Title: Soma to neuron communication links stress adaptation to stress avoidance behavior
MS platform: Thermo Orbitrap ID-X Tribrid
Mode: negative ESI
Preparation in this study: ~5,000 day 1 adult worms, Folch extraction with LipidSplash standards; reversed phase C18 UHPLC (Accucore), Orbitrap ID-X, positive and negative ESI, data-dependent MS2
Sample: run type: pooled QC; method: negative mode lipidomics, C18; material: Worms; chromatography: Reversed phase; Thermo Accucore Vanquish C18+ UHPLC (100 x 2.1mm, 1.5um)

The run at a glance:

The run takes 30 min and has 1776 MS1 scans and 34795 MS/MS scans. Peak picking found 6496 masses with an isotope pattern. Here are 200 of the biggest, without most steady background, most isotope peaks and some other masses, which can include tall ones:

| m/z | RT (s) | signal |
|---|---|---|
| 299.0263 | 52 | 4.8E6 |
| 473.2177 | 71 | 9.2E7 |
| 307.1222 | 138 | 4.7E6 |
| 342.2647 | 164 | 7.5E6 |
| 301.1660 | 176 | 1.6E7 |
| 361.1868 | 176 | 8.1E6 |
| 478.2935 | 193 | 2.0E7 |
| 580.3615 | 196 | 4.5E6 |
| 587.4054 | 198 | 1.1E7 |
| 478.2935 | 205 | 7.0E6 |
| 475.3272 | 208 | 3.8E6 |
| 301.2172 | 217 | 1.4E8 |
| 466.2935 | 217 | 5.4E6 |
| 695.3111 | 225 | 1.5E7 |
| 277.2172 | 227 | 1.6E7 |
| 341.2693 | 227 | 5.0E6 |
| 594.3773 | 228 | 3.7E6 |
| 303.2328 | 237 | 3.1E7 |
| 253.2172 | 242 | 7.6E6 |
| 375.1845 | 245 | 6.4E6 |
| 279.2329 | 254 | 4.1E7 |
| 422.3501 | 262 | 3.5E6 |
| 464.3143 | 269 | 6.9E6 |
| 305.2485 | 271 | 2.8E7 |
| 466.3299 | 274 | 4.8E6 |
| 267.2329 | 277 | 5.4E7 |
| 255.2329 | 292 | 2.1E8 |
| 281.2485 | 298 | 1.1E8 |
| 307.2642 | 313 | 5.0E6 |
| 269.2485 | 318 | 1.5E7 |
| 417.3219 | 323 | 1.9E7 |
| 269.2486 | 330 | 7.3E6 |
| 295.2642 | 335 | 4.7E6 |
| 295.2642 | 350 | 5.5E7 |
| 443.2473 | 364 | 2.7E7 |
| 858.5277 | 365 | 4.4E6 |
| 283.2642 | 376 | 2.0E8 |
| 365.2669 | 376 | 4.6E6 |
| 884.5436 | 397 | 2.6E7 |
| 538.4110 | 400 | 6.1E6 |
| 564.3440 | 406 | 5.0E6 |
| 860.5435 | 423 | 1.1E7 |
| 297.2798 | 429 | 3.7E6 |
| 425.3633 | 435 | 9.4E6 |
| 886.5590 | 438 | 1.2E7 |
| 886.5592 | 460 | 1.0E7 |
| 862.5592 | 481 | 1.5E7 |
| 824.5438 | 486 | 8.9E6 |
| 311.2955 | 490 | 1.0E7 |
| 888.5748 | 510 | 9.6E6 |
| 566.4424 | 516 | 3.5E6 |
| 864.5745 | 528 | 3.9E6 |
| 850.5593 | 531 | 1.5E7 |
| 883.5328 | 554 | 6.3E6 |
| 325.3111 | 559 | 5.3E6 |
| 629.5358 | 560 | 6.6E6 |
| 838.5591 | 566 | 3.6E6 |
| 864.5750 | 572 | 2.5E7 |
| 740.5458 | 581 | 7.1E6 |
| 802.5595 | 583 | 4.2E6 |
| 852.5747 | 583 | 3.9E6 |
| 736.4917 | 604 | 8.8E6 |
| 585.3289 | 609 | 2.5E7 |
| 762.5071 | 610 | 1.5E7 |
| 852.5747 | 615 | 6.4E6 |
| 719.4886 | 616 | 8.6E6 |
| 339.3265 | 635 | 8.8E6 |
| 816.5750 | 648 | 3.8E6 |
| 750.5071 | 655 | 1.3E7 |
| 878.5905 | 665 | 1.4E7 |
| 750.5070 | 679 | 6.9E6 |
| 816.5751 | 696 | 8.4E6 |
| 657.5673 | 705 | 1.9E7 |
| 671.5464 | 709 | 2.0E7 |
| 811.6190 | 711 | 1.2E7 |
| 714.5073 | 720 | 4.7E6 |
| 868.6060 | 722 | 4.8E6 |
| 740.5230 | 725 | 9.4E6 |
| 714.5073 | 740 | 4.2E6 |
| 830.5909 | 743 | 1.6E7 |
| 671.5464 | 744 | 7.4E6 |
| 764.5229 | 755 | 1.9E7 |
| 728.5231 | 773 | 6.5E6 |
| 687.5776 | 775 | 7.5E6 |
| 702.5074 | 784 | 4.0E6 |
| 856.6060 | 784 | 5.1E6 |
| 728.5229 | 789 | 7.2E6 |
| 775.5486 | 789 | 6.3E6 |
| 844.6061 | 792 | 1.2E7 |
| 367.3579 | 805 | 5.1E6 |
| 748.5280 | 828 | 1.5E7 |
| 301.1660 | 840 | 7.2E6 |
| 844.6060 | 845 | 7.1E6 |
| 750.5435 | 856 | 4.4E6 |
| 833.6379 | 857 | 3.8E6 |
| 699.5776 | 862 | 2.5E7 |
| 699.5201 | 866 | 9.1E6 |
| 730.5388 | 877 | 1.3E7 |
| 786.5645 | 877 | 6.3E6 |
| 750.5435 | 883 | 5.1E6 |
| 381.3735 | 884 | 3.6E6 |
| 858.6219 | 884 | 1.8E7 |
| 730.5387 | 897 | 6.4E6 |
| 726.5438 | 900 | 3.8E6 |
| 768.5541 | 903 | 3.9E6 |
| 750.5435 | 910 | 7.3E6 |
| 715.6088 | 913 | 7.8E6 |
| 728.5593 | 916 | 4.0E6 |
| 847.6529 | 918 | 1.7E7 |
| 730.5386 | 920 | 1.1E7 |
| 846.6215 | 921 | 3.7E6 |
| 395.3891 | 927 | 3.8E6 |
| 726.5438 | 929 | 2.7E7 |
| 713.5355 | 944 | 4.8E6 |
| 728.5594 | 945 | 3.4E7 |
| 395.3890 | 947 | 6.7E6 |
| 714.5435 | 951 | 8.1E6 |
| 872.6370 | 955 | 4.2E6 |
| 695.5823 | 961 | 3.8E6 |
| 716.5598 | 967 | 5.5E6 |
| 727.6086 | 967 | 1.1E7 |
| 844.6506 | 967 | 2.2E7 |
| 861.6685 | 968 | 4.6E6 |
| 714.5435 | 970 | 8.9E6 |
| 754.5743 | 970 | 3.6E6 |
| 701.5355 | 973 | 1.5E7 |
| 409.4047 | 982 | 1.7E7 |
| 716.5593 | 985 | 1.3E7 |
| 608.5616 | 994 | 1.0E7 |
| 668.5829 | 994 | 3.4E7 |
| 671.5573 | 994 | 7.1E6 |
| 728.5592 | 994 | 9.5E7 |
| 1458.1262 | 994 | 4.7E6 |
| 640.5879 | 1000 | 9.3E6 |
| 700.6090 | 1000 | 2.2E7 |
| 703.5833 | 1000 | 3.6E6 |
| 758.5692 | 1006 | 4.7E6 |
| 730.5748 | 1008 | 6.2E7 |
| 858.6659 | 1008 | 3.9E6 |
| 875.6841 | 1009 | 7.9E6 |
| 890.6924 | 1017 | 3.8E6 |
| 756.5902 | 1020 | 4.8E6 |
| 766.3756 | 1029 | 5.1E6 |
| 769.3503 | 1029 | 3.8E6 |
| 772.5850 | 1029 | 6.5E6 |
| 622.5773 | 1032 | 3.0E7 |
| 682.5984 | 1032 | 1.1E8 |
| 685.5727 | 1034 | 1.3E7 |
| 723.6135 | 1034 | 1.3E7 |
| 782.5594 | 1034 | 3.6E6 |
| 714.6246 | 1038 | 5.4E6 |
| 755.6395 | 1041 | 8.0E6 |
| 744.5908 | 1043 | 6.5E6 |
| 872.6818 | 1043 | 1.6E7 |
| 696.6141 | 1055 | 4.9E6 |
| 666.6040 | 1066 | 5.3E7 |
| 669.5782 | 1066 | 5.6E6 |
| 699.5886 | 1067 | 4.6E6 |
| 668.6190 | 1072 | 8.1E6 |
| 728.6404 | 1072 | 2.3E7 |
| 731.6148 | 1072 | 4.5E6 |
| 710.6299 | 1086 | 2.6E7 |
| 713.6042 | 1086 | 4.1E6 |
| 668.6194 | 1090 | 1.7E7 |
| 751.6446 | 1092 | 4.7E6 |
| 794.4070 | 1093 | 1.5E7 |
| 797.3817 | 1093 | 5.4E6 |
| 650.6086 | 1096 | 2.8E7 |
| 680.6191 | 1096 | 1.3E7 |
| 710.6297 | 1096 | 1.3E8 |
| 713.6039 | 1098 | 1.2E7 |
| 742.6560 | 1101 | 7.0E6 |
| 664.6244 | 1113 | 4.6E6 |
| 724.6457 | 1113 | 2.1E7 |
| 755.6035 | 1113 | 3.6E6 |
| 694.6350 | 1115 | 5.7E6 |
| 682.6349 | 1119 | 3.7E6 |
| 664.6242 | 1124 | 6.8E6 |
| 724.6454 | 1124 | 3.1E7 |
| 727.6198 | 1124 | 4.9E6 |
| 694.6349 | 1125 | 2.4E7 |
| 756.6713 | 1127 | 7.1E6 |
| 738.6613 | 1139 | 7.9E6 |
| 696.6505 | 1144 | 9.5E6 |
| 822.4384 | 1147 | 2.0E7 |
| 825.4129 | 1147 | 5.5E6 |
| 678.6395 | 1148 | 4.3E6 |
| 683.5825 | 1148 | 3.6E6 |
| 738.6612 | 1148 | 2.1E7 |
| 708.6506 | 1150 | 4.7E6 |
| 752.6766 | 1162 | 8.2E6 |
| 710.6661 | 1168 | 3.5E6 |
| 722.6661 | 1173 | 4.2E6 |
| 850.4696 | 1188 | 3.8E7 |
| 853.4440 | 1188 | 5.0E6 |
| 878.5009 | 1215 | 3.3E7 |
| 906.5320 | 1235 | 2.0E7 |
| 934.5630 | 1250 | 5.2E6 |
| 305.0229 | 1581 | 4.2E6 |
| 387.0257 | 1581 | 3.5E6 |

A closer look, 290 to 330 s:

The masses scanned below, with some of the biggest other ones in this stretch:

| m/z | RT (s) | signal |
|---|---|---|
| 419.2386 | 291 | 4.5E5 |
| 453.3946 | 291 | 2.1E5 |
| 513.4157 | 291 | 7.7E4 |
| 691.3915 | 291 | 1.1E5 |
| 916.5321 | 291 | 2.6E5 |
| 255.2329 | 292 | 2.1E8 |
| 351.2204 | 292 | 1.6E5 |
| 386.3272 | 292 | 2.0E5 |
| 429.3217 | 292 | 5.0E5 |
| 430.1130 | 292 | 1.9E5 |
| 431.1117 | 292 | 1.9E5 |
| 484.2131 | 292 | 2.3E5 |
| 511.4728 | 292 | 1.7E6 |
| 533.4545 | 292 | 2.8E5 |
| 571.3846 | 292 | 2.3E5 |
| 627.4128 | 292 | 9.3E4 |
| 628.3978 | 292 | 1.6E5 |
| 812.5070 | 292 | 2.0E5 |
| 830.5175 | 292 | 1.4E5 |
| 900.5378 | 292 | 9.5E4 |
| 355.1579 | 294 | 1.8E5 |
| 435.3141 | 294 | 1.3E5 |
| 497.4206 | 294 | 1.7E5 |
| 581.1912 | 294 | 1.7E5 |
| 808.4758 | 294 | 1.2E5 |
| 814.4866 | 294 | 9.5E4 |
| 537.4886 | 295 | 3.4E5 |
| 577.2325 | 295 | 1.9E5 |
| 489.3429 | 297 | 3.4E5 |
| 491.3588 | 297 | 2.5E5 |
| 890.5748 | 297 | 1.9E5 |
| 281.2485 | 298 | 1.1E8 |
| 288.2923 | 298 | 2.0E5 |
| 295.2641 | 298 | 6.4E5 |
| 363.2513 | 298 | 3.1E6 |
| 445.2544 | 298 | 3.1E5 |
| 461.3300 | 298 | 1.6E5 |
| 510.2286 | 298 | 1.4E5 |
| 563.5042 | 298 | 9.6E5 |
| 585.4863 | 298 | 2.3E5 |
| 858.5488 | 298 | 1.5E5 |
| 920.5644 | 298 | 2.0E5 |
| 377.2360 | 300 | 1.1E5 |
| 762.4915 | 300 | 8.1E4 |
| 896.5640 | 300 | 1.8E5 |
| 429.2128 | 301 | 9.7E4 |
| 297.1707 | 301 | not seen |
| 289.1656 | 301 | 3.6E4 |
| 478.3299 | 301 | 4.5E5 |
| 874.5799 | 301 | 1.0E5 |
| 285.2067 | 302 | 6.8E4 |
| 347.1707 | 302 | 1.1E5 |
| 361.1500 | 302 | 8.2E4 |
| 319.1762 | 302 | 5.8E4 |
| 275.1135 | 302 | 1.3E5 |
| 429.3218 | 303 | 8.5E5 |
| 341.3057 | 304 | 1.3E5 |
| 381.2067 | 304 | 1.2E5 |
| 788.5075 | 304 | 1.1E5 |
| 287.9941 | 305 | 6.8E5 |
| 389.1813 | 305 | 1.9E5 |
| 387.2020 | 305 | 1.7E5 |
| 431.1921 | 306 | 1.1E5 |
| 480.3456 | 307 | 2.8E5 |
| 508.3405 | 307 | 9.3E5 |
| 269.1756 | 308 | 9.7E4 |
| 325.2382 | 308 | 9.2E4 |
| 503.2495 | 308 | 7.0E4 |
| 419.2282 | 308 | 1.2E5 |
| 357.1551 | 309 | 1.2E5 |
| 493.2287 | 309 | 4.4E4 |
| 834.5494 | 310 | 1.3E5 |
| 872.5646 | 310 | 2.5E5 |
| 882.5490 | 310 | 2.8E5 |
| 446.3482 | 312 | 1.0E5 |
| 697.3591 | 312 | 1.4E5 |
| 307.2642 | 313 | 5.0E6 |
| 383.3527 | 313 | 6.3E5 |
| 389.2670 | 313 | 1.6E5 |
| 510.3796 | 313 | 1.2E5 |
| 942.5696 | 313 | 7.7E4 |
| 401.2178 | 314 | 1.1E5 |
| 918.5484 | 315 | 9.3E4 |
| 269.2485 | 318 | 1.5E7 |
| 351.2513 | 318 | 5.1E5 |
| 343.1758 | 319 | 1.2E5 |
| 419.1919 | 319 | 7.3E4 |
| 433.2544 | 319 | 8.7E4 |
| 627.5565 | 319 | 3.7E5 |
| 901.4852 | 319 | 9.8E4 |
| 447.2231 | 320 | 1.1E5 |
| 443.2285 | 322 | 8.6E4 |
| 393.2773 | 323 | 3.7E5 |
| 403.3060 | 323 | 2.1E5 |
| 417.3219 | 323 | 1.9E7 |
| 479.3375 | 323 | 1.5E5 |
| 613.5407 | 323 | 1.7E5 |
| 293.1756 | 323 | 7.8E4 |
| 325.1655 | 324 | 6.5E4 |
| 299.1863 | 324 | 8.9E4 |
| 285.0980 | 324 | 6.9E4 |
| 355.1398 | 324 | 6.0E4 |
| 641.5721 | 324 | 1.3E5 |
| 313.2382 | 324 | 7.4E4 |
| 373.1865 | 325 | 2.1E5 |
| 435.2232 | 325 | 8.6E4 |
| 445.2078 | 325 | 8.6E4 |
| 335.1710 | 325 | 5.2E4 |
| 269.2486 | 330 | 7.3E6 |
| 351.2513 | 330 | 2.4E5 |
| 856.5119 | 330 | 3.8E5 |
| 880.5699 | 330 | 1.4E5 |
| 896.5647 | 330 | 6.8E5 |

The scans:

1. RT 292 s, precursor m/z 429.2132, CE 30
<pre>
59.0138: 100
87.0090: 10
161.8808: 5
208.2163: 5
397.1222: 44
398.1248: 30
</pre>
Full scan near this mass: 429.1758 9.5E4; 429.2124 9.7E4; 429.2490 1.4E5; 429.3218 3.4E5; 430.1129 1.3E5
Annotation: The ion is C21H33O9-. This scan alone may not settle the call. The spectrum may be mixed.
Fragment ions:
- m/z 59.0138 C2H3O2-
- m/z 87.0090 C3H3O3-

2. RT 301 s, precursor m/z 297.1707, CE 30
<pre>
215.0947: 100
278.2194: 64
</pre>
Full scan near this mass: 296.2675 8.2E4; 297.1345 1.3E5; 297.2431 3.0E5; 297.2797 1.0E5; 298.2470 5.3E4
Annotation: Tentative composition C16H25O5-. This ion alone may not settle the call.

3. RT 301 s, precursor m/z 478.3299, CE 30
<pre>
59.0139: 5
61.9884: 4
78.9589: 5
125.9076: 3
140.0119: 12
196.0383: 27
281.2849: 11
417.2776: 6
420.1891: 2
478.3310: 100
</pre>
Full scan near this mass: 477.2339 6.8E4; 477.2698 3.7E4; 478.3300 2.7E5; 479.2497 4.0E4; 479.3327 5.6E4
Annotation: The ion is C24H49NO6P-. Class: Glycerophospholipids.
Fragment ions:
- m/z 59.0139 C2H3O2-
- m/z 78.9589 O3P-
- m/z 140.0119 C2H7NO4P-
- m/z 196.0383 C5H11NO5P-
- m/z 281.2849 C19H37O-
- m/z 417.2776 C22H42O5P- (loss of C2H7NO)
- m/z 478.3310 precursor

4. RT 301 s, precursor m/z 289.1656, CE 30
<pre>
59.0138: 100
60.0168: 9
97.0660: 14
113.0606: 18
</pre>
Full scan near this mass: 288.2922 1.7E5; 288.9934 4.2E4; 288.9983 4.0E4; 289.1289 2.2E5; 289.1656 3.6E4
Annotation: The ion is C14H25O6-.
Fragment ions:
- m/z 59.0138 C2H3O2-
- m/z 97.0660 C6H9O-
- m/z 113.0606 C6H9O2-

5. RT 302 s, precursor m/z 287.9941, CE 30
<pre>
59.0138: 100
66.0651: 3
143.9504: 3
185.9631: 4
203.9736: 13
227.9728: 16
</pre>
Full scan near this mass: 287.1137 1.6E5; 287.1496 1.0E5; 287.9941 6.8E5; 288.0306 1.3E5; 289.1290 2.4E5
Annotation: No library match. Tentative formulas, best first: C8H8N3O5P2- 0.50; C6H11NO8PS- 0.12. The first would be C8H9N3O5P2 as [M-H]-. Assuming C8H8N3O5P2-: fragment formulas: 227.9728 C6H4N3O3P2-, 203.9736 C4H4N3O3P2-, 59.0138 C2H3O2-. Neutral losses: C2H4O2 to 227.9728.

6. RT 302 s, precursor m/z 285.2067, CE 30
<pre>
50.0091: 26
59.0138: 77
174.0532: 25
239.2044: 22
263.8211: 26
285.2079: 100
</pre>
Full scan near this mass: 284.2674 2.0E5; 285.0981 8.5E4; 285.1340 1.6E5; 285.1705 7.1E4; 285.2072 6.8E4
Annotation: Ion C16H29O4-, likely [M-H]- of C16H30O4; structure open. The spectrum may be mixed.

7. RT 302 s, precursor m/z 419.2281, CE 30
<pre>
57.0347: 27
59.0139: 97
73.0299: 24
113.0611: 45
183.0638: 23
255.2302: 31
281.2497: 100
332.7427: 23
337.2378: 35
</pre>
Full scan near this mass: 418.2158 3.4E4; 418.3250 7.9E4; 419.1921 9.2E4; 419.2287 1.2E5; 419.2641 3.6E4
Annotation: The ion is C20H35O9-. This scan alone may not settle the call. The spectrum may be mixed.

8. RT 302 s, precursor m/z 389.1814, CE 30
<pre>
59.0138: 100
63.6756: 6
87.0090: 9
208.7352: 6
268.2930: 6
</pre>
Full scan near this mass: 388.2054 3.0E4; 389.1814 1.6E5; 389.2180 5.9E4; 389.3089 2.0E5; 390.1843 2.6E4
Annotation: The ion is C18H29O9-. The spectrum may be mixed.
Fragment ions:
- m/z 59.0138 C2H3O2-
- m/z 87.0090 C3H3O3-

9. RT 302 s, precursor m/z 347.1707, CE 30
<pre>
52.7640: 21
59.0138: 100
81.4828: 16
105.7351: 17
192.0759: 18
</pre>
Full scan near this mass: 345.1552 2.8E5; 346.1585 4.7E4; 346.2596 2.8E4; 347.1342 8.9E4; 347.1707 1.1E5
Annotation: The ion is C16H27O8-. This scan alone may not settle the call.
Fragment ions:
- m/z 59.0138 C2H3O2-

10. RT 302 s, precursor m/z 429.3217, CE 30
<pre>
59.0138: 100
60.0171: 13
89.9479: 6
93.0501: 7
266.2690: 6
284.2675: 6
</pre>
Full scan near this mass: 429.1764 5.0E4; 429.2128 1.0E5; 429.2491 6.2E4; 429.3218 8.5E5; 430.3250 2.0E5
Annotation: Tentative composition C24H45O6-.
Fragment ions:
- m/z 59.0138 C2H3O2-

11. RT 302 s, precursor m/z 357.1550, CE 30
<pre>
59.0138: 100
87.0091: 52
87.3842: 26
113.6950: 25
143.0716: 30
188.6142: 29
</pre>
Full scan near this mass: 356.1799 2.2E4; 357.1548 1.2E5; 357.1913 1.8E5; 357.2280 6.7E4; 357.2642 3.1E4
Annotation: The ion is C17H25O8-. The spectrum may be mixed.
Fragment ions:
- m/z 59.0138 C2H3O2-
- m/z 87.0091 C3H3O3-
- m/z 143.0716 C7H11O3-

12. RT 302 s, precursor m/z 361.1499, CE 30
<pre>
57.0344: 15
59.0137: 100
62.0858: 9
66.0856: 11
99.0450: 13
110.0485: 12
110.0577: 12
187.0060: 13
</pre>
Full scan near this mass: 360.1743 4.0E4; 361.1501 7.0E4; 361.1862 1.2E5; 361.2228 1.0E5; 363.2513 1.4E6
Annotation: The ion is C16H25O9-.
Fragment ions:
- m/z 57.0344 C3H5O-
- m/z 59.0137 C2H3O2-
- m/z 99.0450 C5H7O2-

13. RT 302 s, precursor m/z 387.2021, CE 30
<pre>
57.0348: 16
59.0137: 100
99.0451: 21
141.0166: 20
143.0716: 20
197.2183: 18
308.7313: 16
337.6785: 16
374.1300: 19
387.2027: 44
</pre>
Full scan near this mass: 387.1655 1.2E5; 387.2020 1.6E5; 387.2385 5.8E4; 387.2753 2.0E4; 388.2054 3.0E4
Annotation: Tentative composition C19H31O8-. The spectrum may be mixed.
Fragment ions:
- m/z 57.0348 C3H5O-
- m/z 59.0137 C2H3O2-
- m/z 99.0451 C5H7O2-
- m/z 143.0716 C7H11O3-
- m/z 387.2027 precursor

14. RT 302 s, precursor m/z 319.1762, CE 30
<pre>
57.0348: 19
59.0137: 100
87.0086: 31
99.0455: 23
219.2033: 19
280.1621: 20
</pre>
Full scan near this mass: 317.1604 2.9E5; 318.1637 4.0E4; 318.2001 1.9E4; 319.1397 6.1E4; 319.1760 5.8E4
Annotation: Tentative composition C15H27O7-. The spectrum may be mixed.
Fragment ions:
- m/z 57.0348 C3H5O-
- m/z 59.0137 C2H3O2-
- m/z 87.0086 C3H3O3-
- m/z 99.0455 C5H7O2-

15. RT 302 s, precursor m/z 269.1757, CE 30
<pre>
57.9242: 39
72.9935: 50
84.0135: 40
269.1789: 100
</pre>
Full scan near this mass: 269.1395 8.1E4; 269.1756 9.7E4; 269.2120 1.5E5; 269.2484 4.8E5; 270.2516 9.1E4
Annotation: Tentative composition C15H25O4-. The spectrum may be mixed.

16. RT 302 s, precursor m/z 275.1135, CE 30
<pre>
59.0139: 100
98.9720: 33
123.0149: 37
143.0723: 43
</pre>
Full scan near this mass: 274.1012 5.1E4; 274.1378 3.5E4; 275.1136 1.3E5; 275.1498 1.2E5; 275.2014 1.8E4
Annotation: Tentative composition C12H19O7-. The spectrum may be mixed.
Fragment ions:
- m/z 59.0139 C2H3O2-
- m/z 143.0723 C7H11O3-

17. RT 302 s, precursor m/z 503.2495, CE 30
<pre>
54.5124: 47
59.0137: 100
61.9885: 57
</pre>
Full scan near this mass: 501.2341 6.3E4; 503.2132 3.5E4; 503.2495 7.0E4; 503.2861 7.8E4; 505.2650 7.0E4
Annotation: Tentative composition C24H39O11-. This ion alone may not settle the call. Much of the strong signal is not assigned to this ion. The spectrum may be mixed.

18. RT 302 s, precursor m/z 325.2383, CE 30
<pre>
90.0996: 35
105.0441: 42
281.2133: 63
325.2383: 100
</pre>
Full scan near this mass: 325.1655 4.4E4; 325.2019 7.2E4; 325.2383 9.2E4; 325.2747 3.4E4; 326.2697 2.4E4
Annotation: Tentative composition C19H33O4-. The spectrum may be mixed.

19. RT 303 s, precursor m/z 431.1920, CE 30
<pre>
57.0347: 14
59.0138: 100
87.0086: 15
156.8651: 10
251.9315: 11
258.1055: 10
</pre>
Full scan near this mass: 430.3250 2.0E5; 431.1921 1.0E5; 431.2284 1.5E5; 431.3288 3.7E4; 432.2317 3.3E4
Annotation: Tentative composition C20H31O10-. The spectrum may be mixed.
Fragment ions:
- m/z 57.0347 C3H5O-
- m/z 59.0138 C2H3O2-
- m/z 87.0086 C3H3O3-

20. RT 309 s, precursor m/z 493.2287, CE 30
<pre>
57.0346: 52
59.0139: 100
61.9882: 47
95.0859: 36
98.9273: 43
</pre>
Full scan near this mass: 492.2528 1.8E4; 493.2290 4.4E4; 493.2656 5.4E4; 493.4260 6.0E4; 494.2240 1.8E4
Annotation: The ion is C22H37O12-. This ion alone may not settle the call.
Fragment ions:
- m/z 57.0346 C3H5O-
- m/z 59.0139 C2H3O2-
- m/z 95.0859 C7H11-

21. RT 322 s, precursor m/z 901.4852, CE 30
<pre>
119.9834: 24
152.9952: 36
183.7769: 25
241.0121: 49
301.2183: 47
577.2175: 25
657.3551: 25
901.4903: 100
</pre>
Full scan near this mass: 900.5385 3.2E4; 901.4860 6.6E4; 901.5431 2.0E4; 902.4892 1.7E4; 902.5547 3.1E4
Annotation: PI 20:5_20:5, C49H75O13P, [M-H]-; phosphatidylinositol by its class-specific fragments.
Fragment ions:
- m/z 152.9952 C3H6O5P-
- m/z 241.0121 C6H10O8P-
- m/z 657.3551 C37H54O8P-
- m/z 901.4903 precursor

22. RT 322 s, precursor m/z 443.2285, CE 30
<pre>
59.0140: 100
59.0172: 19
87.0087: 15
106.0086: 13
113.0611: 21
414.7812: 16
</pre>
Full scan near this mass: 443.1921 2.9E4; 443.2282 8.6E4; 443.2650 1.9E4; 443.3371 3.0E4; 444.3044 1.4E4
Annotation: The ion is C22H35O9-. This ion alone may not settle the call.
Fragment ions:
- m/z 59.0140 C2H3O2-
- m/z 87.0087 C3H3O3-
- m/z 113.0611 C6H9O2-

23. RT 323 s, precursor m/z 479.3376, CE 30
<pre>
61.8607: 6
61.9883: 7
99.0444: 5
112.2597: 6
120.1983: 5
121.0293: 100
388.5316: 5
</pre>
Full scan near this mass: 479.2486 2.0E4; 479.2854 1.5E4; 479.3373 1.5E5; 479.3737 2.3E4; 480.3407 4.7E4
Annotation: The ion is C28H47O6-.
Fragment ions:
- m/z 99.0444 C5H7O2-
- m/z 121.0293 C7H5O2-

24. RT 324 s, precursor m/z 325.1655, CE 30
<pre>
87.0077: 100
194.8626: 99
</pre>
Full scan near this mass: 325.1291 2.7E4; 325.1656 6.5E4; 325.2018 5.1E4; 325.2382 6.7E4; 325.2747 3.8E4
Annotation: Tentative composition C17H25O6-. This ion alone may not settle the call. The spectrum may be mixed.

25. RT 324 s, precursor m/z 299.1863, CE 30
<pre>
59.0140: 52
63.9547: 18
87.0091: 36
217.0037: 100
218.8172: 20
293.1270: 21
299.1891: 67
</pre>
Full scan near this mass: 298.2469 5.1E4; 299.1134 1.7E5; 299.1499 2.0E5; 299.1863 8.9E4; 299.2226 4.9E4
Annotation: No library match. No confident formula. The spectrum may be mixed.

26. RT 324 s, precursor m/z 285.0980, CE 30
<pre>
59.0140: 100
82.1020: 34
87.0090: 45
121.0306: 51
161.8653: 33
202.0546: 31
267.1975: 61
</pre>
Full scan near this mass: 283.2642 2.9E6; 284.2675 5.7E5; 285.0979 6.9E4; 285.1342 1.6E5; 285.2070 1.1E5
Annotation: The ion is C13H17O7-. This scan alone may not settle the call. The spectrum may be mixed.

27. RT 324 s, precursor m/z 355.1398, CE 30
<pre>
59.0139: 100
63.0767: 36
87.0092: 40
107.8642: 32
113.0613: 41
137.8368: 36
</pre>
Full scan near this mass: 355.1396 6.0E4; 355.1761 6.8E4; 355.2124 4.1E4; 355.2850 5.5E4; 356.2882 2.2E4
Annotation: Tentative composition C17H23O8-. This ion alone may not settle the call. The spectrum may be mixed.
Fragment ions:
- m/z 59.0139 C2H3O2-
- m/z 87.0092 C3H3O3-
- m/z 113.0613 C6H9O2-

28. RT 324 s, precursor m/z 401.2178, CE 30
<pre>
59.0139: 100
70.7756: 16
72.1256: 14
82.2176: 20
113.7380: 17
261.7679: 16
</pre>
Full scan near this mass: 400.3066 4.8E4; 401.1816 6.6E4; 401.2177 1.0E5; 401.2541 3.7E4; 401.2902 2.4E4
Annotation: The ion is C20H33O8-. This scan alone may not settle the call. The spectrum may be mixed.
Fragment ions:
- m/z 59.0139 C2H3O2-

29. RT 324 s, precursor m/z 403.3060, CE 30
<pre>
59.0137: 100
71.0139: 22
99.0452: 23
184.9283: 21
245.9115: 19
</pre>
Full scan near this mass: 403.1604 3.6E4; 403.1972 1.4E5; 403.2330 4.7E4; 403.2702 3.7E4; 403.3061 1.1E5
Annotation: The ion is C22H43O6-.
Candidates for C22H44O6 [M-H]-, with the chance of each:
- 2-hexadecoxy-6-(hydroxymethyl)oxane-3,4,5-triol, CCCCCCCCCCCCCCCCOC1OC(CO)C(O)C(O)C1O (18%)
- none of these (82%)
Fragment ions:
- m/z 59.0137 C2H3O2-
- m/z 71.0139 C3H3O2-
- m/z 99.0452 C5H7O2-

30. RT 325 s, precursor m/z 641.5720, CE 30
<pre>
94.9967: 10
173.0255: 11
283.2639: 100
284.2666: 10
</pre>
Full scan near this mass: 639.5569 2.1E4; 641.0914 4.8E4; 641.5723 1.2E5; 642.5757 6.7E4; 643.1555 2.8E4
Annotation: Tentative composition C39H77O6-.
Fragment ions:
- m/z 283.2639 C18H35O2-

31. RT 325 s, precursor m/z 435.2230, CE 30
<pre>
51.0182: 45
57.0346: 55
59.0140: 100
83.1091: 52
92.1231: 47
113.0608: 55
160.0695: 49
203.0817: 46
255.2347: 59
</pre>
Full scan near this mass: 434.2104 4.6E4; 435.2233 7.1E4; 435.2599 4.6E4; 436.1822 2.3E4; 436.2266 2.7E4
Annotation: Tentative composition C20H35O10-. This scan alone may not settle the call. The spectrum may be mixed.

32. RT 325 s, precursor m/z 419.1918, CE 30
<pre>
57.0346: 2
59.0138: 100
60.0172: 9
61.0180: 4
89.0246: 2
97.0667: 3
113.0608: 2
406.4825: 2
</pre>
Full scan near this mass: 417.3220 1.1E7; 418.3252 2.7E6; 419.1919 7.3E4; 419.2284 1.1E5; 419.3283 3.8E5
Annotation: The ion is C19H31O10-. This scan alone may not settle the call. The spectrum may be mixed.
Fragment ions:
- m/z 59.0138 C2H3O2-

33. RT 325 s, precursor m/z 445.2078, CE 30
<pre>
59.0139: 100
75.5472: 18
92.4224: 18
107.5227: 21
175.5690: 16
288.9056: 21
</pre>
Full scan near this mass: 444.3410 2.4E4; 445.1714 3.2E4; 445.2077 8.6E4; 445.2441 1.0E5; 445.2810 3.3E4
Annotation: Tentative composition C21H33O10-. This ion alone may not settle the call. The spectrum may be mixed.
Fragment ions:
- m/z 59.0139 C2H3O2-

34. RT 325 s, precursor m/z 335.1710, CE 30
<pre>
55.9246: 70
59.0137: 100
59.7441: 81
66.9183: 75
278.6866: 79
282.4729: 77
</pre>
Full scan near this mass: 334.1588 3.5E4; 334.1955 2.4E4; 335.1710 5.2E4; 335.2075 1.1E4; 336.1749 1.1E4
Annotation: Tentative composition C15H27O8-. This ion alone may not settle the call. Much of the strong signal is not assigned to this ion.

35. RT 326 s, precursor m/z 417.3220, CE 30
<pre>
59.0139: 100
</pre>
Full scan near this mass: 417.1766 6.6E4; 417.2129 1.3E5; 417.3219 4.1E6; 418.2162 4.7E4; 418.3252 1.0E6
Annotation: The ion is C23H45O6-. This scan alone may not settle the call.
Fragment ions:
- m/z 59.0139 C2H3O2-

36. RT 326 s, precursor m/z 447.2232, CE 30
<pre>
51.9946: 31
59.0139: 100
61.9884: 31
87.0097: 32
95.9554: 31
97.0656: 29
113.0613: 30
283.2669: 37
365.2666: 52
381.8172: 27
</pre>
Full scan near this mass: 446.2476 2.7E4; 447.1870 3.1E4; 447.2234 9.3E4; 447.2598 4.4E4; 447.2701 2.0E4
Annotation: Tentative composition C21H35O10-. The spectrum may be mixed.
Fragment ions:
- m/z 51.9946 C3O-•
- m/z 59.0139 C2H3O2-
- m/z 87.0097 C3H3O3-
- m/z 97.0656 C6H9O-
- m/z 113.0613 C6H9O2-

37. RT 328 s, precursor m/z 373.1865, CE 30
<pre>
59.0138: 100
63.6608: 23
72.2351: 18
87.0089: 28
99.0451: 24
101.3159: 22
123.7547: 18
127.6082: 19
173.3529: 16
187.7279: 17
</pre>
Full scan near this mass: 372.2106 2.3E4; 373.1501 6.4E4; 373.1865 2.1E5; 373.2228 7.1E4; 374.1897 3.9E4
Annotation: The ion is C18H29O8-.
Fragment ions:
- m/z 59.0138 C2H3O2-
- m/z 87.0089 C3H3O3-
- m/z 99.0451 C5H7O2-

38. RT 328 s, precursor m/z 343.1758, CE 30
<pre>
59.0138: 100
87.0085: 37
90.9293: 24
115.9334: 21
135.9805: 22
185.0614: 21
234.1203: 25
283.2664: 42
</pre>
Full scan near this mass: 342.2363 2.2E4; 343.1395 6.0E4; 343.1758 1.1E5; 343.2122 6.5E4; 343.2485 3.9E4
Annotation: The ion is C17H27O7-. This scan alone may not settle the call. The spectrum may be mixed.
Fragment ions:
- m/z 59.0138 C2H3O2-
- m/z 87.0085 C3H3O3-
- m/z 185.0614 C12H9O2-

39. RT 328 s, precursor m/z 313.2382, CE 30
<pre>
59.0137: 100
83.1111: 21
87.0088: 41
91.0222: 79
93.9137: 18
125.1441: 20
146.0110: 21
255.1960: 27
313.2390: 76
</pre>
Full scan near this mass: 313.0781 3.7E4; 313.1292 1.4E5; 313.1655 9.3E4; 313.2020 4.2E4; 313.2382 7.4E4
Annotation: Tentative composition C18H33O4-. The spectrum may be mixed.
Fragment ions:
- m/z 59.0137 C2H3O2-
- m/z 87.0088 C3H3O3-
- m/z 255.1960 C15H27O3- (loss of C3H6O)
- m/z 313.2390 precursor

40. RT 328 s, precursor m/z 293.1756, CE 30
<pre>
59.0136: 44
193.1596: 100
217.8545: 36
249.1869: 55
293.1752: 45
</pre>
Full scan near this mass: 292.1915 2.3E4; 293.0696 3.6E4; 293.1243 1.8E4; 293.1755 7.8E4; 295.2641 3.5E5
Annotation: Ion C17H25O4-, likely [M-H]- of C17H26O4; structure open.
Fragment ions:
- m/z 59.0136 C2H3O2-
- m/z 193.1596 C13H21O-
- m/z 249.1869 C16H25O2- (loss of CO2)
- m/z 293.1752 precursor

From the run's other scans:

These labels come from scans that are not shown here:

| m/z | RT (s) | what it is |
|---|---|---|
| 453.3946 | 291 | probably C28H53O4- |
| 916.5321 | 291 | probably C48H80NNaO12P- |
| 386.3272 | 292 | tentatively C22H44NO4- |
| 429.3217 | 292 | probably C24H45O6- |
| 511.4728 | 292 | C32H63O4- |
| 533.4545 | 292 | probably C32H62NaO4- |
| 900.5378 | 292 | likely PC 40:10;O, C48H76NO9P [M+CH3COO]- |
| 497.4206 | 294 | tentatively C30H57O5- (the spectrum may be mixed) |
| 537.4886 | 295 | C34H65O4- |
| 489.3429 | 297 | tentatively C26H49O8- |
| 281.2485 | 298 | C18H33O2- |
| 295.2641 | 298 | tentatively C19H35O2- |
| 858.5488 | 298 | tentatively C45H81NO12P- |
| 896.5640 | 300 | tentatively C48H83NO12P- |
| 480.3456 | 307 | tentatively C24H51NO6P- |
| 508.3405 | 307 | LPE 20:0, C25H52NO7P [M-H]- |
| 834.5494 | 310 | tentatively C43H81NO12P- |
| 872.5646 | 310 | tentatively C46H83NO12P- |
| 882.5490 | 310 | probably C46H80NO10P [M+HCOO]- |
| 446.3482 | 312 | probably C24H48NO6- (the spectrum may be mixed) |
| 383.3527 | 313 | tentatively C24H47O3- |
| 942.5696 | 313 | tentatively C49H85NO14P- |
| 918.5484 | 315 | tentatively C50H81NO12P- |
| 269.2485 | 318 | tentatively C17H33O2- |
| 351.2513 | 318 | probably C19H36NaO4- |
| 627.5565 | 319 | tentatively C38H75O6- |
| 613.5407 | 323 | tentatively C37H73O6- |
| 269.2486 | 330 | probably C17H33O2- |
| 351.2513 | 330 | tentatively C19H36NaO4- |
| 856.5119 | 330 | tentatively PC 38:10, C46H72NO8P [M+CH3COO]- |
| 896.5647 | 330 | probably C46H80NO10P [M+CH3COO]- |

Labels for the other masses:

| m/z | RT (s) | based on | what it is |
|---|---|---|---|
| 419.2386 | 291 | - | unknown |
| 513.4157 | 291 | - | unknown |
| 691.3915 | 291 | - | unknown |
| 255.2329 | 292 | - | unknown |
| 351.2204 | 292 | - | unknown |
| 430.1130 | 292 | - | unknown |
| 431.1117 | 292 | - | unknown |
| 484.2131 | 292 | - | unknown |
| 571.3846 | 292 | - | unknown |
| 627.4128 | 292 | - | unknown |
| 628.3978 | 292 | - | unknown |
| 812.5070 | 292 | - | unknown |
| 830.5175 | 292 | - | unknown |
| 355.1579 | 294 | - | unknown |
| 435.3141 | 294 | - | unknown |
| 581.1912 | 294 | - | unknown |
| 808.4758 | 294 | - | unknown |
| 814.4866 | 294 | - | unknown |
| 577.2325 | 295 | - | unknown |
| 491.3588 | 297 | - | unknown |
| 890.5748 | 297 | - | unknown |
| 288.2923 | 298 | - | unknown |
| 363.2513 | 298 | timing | probably [M-H+CH3COONa]- of the molecule that gives 281.2485 (C18H34O2) |
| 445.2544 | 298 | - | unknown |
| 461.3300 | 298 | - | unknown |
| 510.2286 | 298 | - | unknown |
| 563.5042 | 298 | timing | probably [2M-H]- of the molecule that gives 281.2485 (C18H34O2) |
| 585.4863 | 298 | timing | probably [2M+Na-2H]- of the molecule that gives 281.2485 (C18H34O2) |
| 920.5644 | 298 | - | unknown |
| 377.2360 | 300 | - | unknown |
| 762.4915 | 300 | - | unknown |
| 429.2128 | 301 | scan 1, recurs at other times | probably C21H33O9- (the spectrum may be mixed) (perhaps background, or a peak's tail) |
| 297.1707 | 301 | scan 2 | tentatively C16H25O5- (not in the survey scan, so doubtful) |
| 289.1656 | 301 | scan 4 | C14H25O6- |
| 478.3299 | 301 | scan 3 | C24H49NO6P- |
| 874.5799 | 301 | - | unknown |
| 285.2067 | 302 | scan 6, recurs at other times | probably C16H30O4 [M-H]- (the spectrum may be mixed) (perhaps background, or a peak's tail) |
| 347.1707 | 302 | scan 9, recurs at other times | probably C16H27O8- (perhaps background, or a peak's tail) |
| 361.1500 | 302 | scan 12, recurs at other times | C16H25O9- (perhaps background, or a peak's tail) |
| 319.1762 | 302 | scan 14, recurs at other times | tentatively C15H27O7- (the spectrum may be mixed) (perhaps background, or a peak's tail) |
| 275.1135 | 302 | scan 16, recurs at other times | tentatively C12H19O7- (the spectrum may be mixed) (perhaps background, or a peak's tail) |
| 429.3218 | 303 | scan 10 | tentatively C24H45O6- |
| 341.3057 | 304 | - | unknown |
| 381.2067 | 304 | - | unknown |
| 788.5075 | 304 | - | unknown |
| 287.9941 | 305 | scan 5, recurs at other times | unknown (perhaps background, or a peak's tail) |
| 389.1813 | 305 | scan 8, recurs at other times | C18H29O9- (the spectrum may be mixed) (perhaps background, or a peak's tail) |
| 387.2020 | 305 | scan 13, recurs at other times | tentatively C19H31O8- (the spectrum may be mixed) (perhaps background, or a peak's tail) |
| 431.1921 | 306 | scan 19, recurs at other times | tentatively C20H31O10- (the spectrum may be mixed) (perhaps background, or a peak's tail) |
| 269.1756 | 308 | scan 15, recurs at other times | tentatively C15H25O4- (the spectrum may be mixed) (perhaps background, or a peak's tail) |
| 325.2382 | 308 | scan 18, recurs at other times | tentatively C19H33O4- (the spectrum may be mixed) (perhaps background, or a peak's tail) |
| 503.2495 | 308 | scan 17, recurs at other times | tentatively C24H39O11- (the spectrum may be mixed) (perhaps background, or a peak's tail) |
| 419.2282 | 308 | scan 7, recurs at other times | probably C20H35O9- (the spectrum may be mixed) (perhaps background, or a peak's tail) |
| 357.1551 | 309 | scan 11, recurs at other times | C17H25O8- (the spectrum may be mixed) (perhaps background, or a peak's tail) |
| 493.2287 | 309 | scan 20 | probably C22H37O12- |
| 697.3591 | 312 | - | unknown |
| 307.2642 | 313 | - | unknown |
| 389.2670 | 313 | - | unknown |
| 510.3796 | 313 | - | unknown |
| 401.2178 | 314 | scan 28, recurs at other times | probably C20H33O8- (the spectrum may be mixed) (perhaps background, or a peak's tail) |
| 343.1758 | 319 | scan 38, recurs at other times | probably C17H27O7- (the spectrum may be mixed) (perhaps background, or a peak's tail) |
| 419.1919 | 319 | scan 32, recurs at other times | probably C19H31O10- (the spectrum may be mixed) (perhaps background, or a peak's tail) |
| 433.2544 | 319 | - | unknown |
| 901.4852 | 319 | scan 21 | PI 20:5_20:5, C49H75O13P [M-H]- |
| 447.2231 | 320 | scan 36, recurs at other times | tentatively C21H35O10- (the spectrum may be mixed) (perhaps background, or a peak's tail) |
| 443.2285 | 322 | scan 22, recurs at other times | probably C22H35O9- (perhaps background, or a peak's tail) |
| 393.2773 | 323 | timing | probably [M+Cl]- of the molecule that gives 417.3219 (C21H42O4) |
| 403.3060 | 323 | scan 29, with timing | probably [M+HCOO]- of the molecule that gives 417.3219 (C21H42O4) |
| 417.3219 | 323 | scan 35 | probably C23H45O6-, which with 403.3060 and 393.2773 fits [M+CH3COO]- of C21H42O4 |
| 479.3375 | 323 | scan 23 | C28H47O6- |
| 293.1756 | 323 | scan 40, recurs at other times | probably C17H26O4 [M-H]- (perhaps background, or a peak's tail) |
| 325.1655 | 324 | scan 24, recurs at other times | tentatively C17H25O6- (the spectrum may be mixed) (perhaps background, or a peak's tail) |
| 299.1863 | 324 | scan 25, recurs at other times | unknown (perhaps background, or a peak's tail) |
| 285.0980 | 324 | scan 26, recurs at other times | probably C13H17O7- (the spectrum may be mixed) (perhaps background, or a peak's tail) |
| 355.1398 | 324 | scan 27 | tentatively C17H23O8- (the spectrum may be mixed) |
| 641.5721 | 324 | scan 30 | tentatively C39H77O6- |
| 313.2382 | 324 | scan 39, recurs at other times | tentatively C18H33O4- (the spectrum may be mixed) (perhaps background, or a peak's tail) |
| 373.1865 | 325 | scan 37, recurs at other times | C18H29O8- (perhaps background, or a peak's tail) |
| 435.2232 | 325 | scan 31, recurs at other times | tentatively C20H35O10- (the spectrum may be mixed) (perhaps background, or a peak's tail) |
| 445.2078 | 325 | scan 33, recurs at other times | tentatively C21H33O10- (the spectrum may be mixed) (perhaps background, or a peak's tail) |
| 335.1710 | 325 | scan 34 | tentatively C15H27O8- (the spectrum may be mixed) |
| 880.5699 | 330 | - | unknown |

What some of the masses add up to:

- At 298 s, 4 masses probably come from one molecule, C18H34O2: 281.2485 [M-H]-, 363.2513 [M-H+CH3COONa]-, 563.5042 [2M-H]- and 585.4863 [2M+Na-2H]-.
- At 323 s, 3 masses probably come from one molecule, C21H42O4: 417.3219 [M+CH3COO]-, 403.3060 [M+HCOO]- and 393.2773 [M+Cl]-.